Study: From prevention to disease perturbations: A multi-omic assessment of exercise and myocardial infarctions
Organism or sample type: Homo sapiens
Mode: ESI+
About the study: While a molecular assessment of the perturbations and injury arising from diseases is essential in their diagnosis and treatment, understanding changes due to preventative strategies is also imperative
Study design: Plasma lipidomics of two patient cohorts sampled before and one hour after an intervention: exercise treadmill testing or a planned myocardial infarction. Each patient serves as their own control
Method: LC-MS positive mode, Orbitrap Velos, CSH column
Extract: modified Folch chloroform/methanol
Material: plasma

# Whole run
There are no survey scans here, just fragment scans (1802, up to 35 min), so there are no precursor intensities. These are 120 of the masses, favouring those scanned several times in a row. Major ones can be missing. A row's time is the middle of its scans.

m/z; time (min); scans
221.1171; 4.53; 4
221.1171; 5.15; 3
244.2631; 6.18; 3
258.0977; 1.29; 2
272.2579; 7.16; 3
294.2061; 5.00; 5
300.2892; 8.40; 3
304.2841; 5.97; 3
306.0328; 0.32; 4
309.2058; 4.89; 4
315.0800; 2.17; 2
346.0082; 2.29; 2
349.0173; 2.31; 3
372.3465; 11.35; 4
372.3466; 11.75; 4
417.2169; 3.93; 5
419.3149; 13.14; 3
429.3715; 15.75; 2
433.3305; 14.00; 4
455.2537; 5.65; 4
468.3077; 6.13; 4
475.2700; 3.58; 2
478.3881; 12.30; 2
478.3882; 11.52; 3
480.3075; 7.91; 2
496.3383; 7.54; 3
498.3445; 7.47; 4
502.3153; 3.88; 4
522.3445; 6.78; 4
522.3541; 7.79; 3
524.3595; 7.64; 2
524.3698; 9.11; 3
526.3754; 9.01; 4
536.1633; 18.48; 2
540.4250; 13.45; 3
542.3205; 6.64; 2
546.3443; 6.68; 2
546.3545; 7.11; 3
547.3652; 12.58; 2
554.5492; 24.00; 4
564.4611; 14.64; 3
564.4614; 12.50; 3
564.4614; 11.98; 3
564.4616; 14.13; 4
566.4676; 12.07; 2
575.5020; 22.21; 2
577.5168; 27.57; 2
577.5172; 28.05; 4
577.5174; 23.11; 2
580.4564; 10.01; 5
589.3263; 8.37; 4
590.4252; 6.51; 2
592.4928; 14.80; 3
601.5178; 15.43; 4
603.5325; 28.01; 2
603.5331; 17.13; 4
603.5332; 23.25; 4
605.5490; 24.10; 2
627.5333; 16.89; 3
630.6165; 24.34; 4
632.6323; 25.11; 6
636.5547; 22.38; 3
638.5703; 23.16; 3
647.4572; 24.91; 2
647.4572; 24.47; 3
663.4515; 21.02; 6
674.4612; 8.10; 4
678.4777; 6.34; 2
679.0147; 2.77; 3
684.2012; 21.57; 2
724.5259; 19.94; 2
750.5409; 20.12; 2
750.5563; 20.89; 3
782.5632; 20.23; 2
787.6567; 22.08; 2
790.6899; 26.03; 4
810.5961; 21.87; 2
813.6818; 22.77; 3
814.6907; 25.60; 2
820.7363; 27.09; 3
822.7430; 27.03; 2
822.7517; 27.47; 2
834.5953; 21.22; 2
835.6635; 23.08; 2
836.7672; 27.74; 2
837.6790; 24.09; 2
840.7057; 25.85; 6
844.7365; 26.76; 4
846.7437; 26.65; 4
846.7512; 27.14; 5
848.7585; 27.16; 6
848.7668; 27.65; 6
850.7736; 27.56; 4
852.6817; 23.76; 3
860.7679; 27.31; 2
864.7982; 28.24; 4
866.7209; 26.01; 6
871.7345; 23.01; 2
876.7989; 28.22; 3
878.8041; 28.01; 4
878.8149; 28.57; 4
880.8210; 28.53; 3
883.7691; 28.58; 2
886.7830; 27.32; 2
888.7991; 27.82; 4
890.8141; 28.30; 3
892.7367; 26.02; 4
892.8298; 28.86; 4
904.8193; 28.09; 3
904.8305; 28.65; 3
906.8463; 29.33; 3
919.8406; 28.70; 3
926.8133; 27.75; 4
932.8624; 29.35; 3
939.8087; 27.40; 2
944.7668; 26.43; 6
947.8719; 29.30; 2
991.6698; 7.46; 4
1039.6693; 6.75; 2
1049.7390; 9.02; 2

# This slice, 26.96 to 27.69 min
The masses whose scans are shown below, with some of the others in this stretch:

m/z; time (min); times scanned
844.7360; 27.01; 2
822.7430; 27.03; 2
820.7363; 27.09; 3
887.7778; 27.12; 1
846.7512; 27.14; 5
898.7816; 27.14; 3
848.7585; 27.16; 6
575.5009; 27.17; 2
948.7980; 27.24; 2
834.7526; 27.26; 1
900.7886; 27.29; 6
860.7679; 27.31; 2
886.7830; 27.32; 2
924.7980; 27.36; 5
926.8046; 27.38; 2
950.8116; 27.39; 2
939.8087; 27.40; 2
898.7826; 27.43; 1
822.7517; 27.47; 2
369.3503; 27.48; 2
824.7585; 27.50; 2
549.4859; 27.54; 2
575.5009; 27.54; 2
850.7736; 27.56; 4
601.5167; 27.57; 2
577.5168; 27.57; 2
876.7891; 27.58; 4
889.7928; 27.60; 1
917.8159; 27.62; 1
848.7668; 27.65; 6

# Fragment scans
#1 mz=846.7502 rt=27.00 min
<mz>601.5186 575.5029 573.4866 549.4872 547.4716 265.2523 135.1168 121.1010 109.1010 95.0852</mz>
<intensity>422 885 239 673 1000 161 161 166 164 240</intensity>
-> triacylglycerol; TG 50:3; C53H96O6; [M+NH4]+.
Peak assignments:
- 601.5186: C39H69O4+
- 575.5029: C37H67O4+
- 573.4866: C37H65O4+
- 549.4872: C35H65O4+
- 547.4716: C35H63O4+
- 265.2523: C18H33O+
- 135.1168: C10H15+
- 121.1010: C9H13+
- 109.1010: C8H13+
- 95.0852: C7H11+

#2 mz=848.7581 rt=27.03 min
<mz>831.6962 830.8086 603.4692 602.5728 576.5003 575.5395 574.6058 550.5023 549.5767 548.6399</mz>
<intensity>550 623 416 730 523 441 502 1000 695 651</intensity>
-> Ion formula probably C53H100NO6+. The selected precursor is its M+2 isotope peak.

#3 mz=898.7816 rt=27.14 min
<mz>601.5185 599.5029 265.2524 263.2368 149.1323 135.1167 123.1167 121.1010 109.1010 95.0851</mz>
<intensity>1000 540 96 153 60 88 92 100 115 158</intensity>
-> [M+NH4]+ of TG 54:5, C57H100O6 (rule-based lipid annotation).
Peak assignments:
- 601.5185: C39H69O4+
- 599.5029: C39H67O4+
- 265.2524: C18H33O+
- 263.2368: C18H31O+
- 149.1323: C11H17+
- 135.1167: C10H15+
- 123.1167: C9H15+
- 121.1010: C9H13+
- 109.1010: C8H13+
- 95.0851: C7H11+

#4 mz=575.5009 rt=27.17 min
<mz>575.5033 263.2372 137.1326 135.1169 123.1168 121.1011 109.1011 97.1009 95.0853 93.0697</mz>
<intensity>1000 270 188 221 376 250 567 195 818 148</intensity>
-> C37H67O4+; most likely C37H68O5 as [M+H-H2O]+. No structure assigned. Estimated probability 0.95. Class: Glycerolipids.
Peak assignments:
- 575.5033: C37H67O4+ precursor
- 263.2372: C18H31O+
- 137.1326: C10H17+
- 135.1169: C10H15+
- 123.1168: C9H15+
- 121.1011: C9H13+
- 109.1011: C8H13+
- 97.1009: C7H13+
- 95.0853: C7H11+
- 93.0697: C7H9+

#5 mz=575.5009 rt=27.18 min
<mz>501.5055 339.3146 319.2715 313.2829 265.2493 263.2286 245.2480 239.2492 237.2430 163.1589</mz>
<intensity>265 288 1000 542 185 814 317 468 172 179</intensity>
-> Composition C37H67O4+; not identified further. A better scan would help confirm this. Some main peaks are unassigned, so the spectrum may be mixed.

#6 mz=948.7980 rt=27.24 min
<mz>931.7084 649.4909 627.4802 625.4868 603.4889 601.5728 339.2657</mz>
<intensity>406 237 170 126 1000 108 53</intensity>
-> Ion formula probably C61H106NO6+. A better scan would help confirm this.

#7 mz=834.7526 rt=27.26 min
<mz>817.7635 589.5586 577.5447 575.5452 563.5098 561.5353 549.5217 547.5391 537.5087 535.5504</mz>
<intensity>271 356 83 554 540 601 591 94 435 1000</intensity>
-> Composition C52H100NO6+; not identified further. A better scan would help confirm this.

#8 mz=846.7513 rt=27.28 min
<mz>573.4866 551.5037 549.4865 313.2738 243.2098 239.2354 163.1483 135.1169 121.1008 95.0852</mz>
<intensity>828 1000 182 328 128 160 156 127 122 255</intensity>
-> Lipid: TG 50:3 (C53H96O6, [M+NH4]+). Only the total of carbons and double bonds is known.
Peak assignments:
- 573.4866: C37H65O4+
- 551.5037: C35H67O4+
- 549.4865: C35H65O4+
- 313.2738: C19H37O3+
- 243.2098: C18H27+
- 163.1483: C12H19+
- 135.1169: C10H15+
- 121.1008: C9H13+
- 95.0852: C7H11+

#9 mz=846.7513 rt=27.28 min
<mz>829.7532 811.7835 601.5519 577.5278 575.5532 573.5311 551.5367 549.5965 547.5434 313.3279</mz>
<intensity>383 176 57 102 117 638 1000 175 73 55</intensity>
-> Composition C53H100NO6+; not identified further. A better scan would help confirm this.

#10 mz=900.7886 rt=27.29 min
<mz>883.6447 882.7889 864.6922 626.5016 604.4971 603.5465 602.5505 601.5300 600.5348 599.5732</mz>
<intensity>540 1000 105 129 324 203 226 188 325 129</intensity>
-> Composition C57H104NO6+; not identified further. The selected precursor is its M+2 isotope peak.

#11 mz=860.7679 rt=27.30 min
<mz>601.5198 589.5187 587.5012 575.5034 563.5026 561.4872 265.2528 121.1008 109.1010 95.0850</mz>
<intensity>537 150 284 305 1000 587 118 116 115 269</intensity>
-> [M+NH4]+ of TG 51:3, C54H98O6 (rule-based lipid annotation).
Peak assignments:
- 601.5198: C39H69O4+
- 589.5187: C38H69O4+
- 587.5012: C38H67O4+
- 575.5034: C37H67O4+
- 563.5026: C36H67O4+
- 561.4872: C36H65O4+
- 265.2528: C18H33O+
- 121.1008: C9H13+
- 109.1010: C8H13+
- 95.0850: C7H11+

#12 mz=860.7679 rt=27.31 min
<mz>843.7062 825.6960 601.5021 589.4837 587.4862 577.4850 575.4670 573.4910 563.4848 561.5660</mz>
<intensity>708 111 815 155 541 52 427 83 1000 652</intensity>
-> Ion formula probably C54H102NO6+.

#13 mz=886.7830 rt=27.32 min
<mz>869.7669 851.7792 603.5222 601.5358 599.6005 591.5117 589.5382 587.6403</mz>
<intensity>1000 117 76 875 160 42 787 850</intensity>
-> Ion formula probably C56H104NO6+.

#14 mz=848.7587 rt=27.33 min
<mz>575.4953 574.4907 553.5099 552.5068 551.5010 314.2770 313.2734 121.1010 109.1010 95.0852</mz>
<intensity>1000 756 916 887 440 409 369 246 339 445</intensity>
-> Ion formula probably C53H100NO6+. The selected precursor is its M+2 isotope peak.

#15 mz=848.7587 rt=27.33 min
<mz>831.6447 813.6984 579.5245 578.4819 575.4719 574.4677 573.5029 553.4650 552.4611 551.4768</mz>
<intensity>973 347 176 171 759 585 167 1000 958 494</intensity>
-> Ion formula probably C53H100NO6+. The selected precursor is its M+2 isotope peak.

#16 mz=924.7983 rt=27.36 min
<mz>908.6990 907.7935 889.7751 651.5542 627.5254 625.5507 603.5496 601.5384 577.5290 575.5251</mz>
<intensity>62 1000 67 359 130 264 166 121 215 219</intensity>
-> Ion formula probably C59H106NO6+.

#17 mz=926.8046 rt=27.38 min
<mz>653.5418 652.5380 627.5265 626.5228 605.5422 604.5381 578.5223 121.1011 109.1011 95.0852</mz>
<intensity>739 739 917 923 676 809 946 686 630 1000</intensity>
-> Ion formula probably C59H106NO6+.

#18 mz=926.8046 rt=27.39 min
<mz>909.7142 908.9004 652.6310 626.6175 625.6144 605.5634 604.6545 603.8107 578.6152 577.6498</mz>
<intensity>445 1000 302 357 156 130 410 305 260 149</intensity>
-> Ion formula probably C59H106NO6+. The selected precursor is its M+2 isotope peak.

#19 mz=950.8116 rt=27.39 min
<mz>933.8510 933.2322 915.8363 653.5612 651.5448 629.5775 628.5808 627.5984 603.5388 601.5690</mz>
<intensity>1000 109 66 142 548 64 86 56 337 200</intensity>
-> Ion formula probably C61H108NO6+. Estimated probability 0.76. Class: Glycerolipids.
Peak assignments:
- 651.5448: C39H73NO6+•
- 628.5808: C45H74N+
- 603.5388: C42H69NO+•
- 601.5690: C44H73+

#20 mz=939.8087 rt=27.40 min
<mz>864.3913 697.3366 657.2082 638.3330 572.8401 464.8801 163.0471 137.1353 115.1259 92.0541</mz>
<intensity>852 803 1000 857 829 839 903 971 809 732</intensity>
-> Ion formula probably C59H107N2O6+. This ion alone may not settle the call.

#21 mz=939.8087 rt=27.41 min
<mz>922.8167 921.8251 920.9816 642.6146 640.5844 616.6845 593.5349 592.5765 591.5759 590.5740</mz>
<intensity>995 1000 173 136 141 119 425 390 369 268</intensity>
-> Ion formula probably C59H107N2O6+. This ion alone may not settle the call.

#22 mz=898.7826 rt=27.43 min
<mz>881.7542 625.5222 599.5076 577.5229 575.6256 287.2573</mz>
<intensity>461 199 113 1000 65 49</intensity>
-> Composition C57H104NO6+; not identified further. Estimated probability 0.98. Class: Glycerolipids. A better scan would help confirm this.
Peak assignments:
- 577.5229: C40H67NO+•
- 287.2573: C17H35O3+

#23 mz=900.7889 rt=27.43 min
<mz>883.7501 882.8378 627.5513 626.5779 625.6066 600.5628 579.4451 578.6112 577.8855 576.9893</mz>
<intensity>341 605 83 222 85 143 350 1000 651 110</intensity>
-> Ion formula probably C57H104NO6+. The selected precursor is its M+2 isotope peak.

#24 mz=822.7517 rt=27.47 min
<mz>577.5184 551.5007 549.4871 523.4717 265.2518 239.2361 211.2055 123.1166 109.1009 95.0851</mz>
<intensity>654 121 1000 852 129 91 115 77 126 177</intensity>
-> Lipid: TG 48:1 (C51H96O6, [M+NH4]+).
Peak assignments:
- 577.5184: C37H69O4+
- 551.5007: C35H67O4+
- 549.4871: C35H65O4+
- 523.4717: C33H63O4+
- 265.2518: C18H33O+
- 239.2361: C16H31O+
- 211.2055: C14H27O+
- 123.1166: C9H15+
- 109.1009: C8H13+
- 95.0851: C7H11+

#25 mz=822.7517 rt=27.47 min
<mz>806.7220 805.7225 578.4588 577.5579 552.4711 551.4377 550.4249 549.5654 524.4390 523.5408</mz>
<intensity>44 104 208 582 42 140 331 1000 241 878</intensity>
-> Ion formula probably C51H100NO6+. A better scan would help confirm this.

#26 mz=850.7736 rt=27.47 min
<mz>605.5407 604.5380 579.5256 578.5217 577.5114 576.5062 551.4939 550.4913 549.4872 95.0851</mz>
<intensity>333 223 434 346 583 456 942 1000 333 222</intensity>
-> Ion formula probably C53H102NO6+. The selected precursor is its M+2 isotope peak.

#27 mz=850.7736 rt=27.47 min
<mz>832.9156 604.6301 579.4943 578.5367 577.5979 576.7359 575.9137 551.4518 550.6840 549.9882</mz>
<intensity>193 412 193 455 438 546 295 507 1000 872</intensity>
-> Ion formula probably C53H102NO6+. The selected precursor is its M+2 isotope peak.

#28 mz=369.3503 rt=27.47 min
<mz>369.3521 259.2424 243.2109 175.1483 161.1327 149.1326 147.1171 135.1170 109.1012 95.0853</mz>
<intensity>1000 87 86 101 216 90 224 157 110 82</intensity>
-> Composition C27H45+; not identified further. Estimated probability 1.00. Class: Steroids and steroid derivatives.
Peak assignments:
- 369.3521: C27H45+ precursor
- 259.2424: C19H31+ loss of C8H14
- 243.2109: C18H27+ loss of C9H18
- 175.1483: C13H19+ loss of C14H26
- 161.1327: C12H17+
- 149.1326: C11H17+
- 147.1171: C11H15+
- 135.1170: C10H15+
- 109.1012: C8H13+
- 95.0853: C7H11+

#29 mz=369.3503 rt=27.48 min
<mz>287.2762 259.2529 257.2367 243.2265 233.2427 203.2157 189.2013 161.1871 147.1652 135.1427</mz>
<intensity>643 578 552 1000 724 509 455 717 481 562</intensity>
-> Composition C27H45+; not identified further. A better scan would help confirm this. Some main peaks are unassigned, so the spectrum may be mixed.

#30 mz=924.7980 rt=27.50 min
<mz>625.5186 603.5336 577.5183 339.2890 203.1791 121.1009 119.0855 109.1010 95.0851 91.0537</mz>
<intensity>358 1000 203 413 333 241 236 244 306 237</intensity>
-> Lipid: TG 56:6 (C59H102O6, [M+NH4]+).
Peak assignments:
- 625.5186: C41H69O4+
- 603.5336: C39H71O4+
- 577.5183: C37H69O4+
- 339.2890: C21H39O3+
- 203.1791: C15H23+
- 121.1009: C9H13+
- 119.0855: C9H11+
- 109.1010: C8H13+
- 95.0851: C7H11+
- 91.0537: C7H7+

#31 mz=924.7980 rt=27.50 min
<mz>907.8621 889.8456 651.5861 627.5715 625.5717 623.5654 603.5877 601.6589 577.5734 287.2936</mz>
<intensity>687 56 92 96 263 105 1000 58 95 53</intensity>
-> Ion formula probably C59H106NO6+.
Peak assignments:
- 627.5715: C42H75O3+
- 623.5654: C42H73NO2+•
- 603.5877: C44H75+
- 287.2936: C18H39O2+

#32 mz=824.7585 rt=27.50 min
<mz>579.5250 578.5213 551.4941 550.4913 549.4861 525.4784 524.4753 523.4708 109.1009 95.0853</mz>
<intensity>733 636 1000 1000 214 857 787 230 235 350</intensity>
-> Ion formula probably C51H100NO6+. The selected precursor is its M+2 isotope peak.

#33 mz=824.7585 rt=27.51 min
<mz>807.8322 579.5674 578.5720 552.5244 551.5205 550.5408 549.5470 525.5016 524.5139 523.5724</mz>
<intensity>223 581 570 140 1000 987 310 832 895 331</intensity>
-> Ion formula probably C51H100NO6+. The selected precursor is its M+2 isotope peak.

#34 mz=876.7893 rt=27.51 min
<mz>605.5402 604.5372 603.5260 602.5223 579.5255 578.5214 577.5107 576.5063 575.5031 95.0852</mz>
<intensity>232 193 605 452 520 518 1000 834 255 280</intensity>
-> Composition C55H104NO6+; not identified further. The selected precursor is its M+2 isotope peak.

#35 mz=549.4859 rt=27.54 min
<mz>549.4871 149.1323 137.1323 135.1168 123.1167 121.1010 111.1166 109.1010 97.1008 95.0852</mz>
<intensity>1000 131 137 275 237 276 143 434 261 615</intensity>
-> Composition C35H65O4+; not identified further. Estimated probability 0.99. Class: Glycerolipids.
Peak assignments:
- 549.4871: C35H65O4+ precursor
- 149.1323: C11H17+
- 137.1323: C10H17+
- 135.1168: C10H15+
- 123.1167: C9H15+
- 121.1010: C9H13+
- 111.1166: C8H15+
- 109.1010: C8H13+
- 97.1008: C7H13+
- 95.0852: C7H11+

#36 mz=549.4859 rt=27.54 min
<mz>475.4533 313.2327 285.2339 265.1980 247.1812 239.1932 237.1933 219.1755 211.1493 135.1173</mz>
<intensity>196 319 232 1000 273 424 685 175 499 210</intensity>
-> Composition C35H65O4+; not identified further. A better scan would help confirm this. Some main peaks are unassigned, so the spectrum may be mixed.

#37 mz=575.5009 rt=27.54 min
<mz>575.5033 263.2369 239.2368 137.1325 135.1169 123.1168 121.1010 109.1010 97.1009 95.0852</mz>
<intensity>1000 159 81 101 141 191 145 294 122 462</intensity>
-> C37H67O4+; most likely C37H68O5 as [M+H-H2O]+. No structure assigned. Estimated probability 0.95. Class: Glycerolipids.
Peak assignments:
- 575.5033: C37H67O4+ precursor
- 263.2369: C18H31O+
- 239.2368: C16H31O+
- 137.1325: C10H17+
- 135.1169: C10H15+
- 123.1168: C9H15+
- 121.1010: C9H13+
- 109.1010: C8H13+
- 97.1009: C7H13+
- 95.0852: C7H11+

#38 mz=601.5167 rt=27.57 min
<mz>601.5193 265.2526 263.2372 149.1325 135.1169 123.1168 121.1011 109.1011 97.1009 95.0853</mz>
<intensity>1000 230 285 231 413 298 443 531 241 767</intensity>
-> Ion formula probably C39H69O4+. Estimated probability 0.85.
Peak assignments:
- 601.5193: C39H69O4+ precursor
- 265.2526: C18H33O+
- 263.2372: C18H31O+
- 149.1325: C11H17+
- 135.1169: C10H15+
- 123.1168: C9H15+
- 121.1011: C9H13+
- 109.1011: C8H13+
- 97.1009: C7H13+
- 95.0853: C7H11+

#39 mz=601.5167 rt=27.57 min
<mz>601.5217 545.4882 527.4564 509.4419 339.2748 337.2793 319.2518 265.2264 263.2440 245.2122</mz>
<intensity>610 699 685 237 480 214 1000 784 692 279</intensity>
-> Ion formula probably C39H69O4+. A better scan would help confirm this. Some main peaks are unassigned, so the spectrum may be mixed.

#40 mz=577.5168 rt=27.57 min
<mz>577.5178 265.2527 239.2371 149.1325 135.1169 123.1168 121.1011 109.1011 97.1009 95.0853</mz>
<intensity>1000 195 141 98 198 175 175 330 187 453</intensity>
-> Composition C37H69O4+; not identified further. Estimated probability 1.00. Class: Glycerolipids.
Peak assignments:
- 577.5178: C37H69O4+ precursor
- 265.2527: C18H33O+
- 239.2371: C16H31O+
- 149.1325: C11H17+
- 135.1169: C10H15+
- 123.1168: C9H15+
- 121.1011: C9H13+
- 109.1011: C8H13+
- 97.1009: C7H13+
- 95.0853: C7H11+

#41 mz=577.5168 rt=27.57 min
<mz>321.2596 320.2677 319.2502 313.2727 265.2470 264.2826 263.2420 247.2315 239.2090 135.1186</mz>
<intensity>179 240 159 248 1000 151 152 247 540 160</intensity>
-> Ion formula probably C37H69O4+. Some main peaks are unassigned, so the spectrum may be mixed.

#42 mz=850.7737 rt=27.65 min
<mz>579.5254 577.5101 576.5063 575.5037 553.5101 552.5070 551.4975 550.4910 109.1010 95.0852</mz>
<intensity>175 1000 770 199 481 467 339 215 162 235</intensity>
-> Composition C53H102NO6+; not identified further. The selected precursor is its M+2 isotope peak.

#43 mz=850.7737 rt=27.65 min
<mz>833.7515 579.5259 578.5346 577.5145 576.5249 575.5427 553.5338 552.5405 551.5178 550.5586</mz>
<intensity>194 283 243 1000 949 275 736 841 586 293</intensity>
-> Ion formula probably C53H102NO6+. The selected precursor is its M+2 isotope peak.

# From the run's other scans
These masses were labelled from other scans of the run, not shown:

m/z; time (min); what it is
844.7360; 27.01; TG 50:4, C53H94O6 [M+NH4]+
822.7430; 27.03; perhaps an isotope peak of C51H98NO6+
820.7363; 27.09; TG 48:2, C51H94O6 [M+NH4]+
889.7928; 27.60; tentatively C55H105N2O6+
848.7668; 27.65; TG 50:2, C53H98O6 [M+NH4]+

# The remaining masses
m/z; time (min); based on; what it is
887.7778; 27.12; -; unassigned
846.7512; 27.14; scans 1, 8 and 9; TG 50:3, C53H96O6 [M+NH4]+
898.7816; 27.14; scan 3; TG 54:5, C57H100O6 [M+NH4]+
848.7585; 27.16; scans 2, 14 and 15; perhaps an isotope peak of C53H100NO6+
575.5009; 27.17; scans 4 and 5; probably C37H68O5 [M+H-H2O]+
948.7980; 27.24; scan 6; tentatively C61H106NO6+
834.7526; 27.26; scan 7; probably C52H100NO6+
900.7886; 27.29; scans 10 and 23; perhaps an isotope peak of C57H104NO6+
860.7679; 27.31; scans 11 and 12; TG 51:3, C54H98O6 [M+NH4]+
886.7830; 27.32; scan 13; tentatively C56H104NO6+
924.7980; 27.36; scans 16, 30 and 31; TG 56:6, C59H102O6 [M+NH4]+
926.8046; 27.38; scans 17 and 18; perhaps an isotope peak of C59H106NO6+
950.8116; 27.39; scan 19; tentatively C61H108NO6+
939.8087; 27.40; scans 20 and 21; tentatively C59H107N2O6+
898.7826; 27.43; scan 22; probably C57H104NO6+
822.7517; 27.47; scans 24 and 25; TG 48:1, C51H96O6 [M+NH4]+
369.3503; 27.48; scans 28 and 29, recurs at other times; C27H45+ (perhaps background, or a peak's tail)
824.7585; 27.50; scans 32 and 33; perhaps an isotope peak of C51H100NO6+
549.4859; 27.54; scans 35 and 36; C35H65O4+
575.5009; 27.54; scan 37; probably C37H68O5 [M+H-H2O]+
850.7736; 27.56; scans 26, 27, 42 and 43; perhaps an isotope peak of C53H102NO6+
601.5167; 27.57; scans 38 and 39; tentatively C39H69O4+
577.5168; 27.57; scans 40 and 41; C37H69O4+
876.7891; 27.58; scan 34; perhaps an isotope peak of C55H104NO6+
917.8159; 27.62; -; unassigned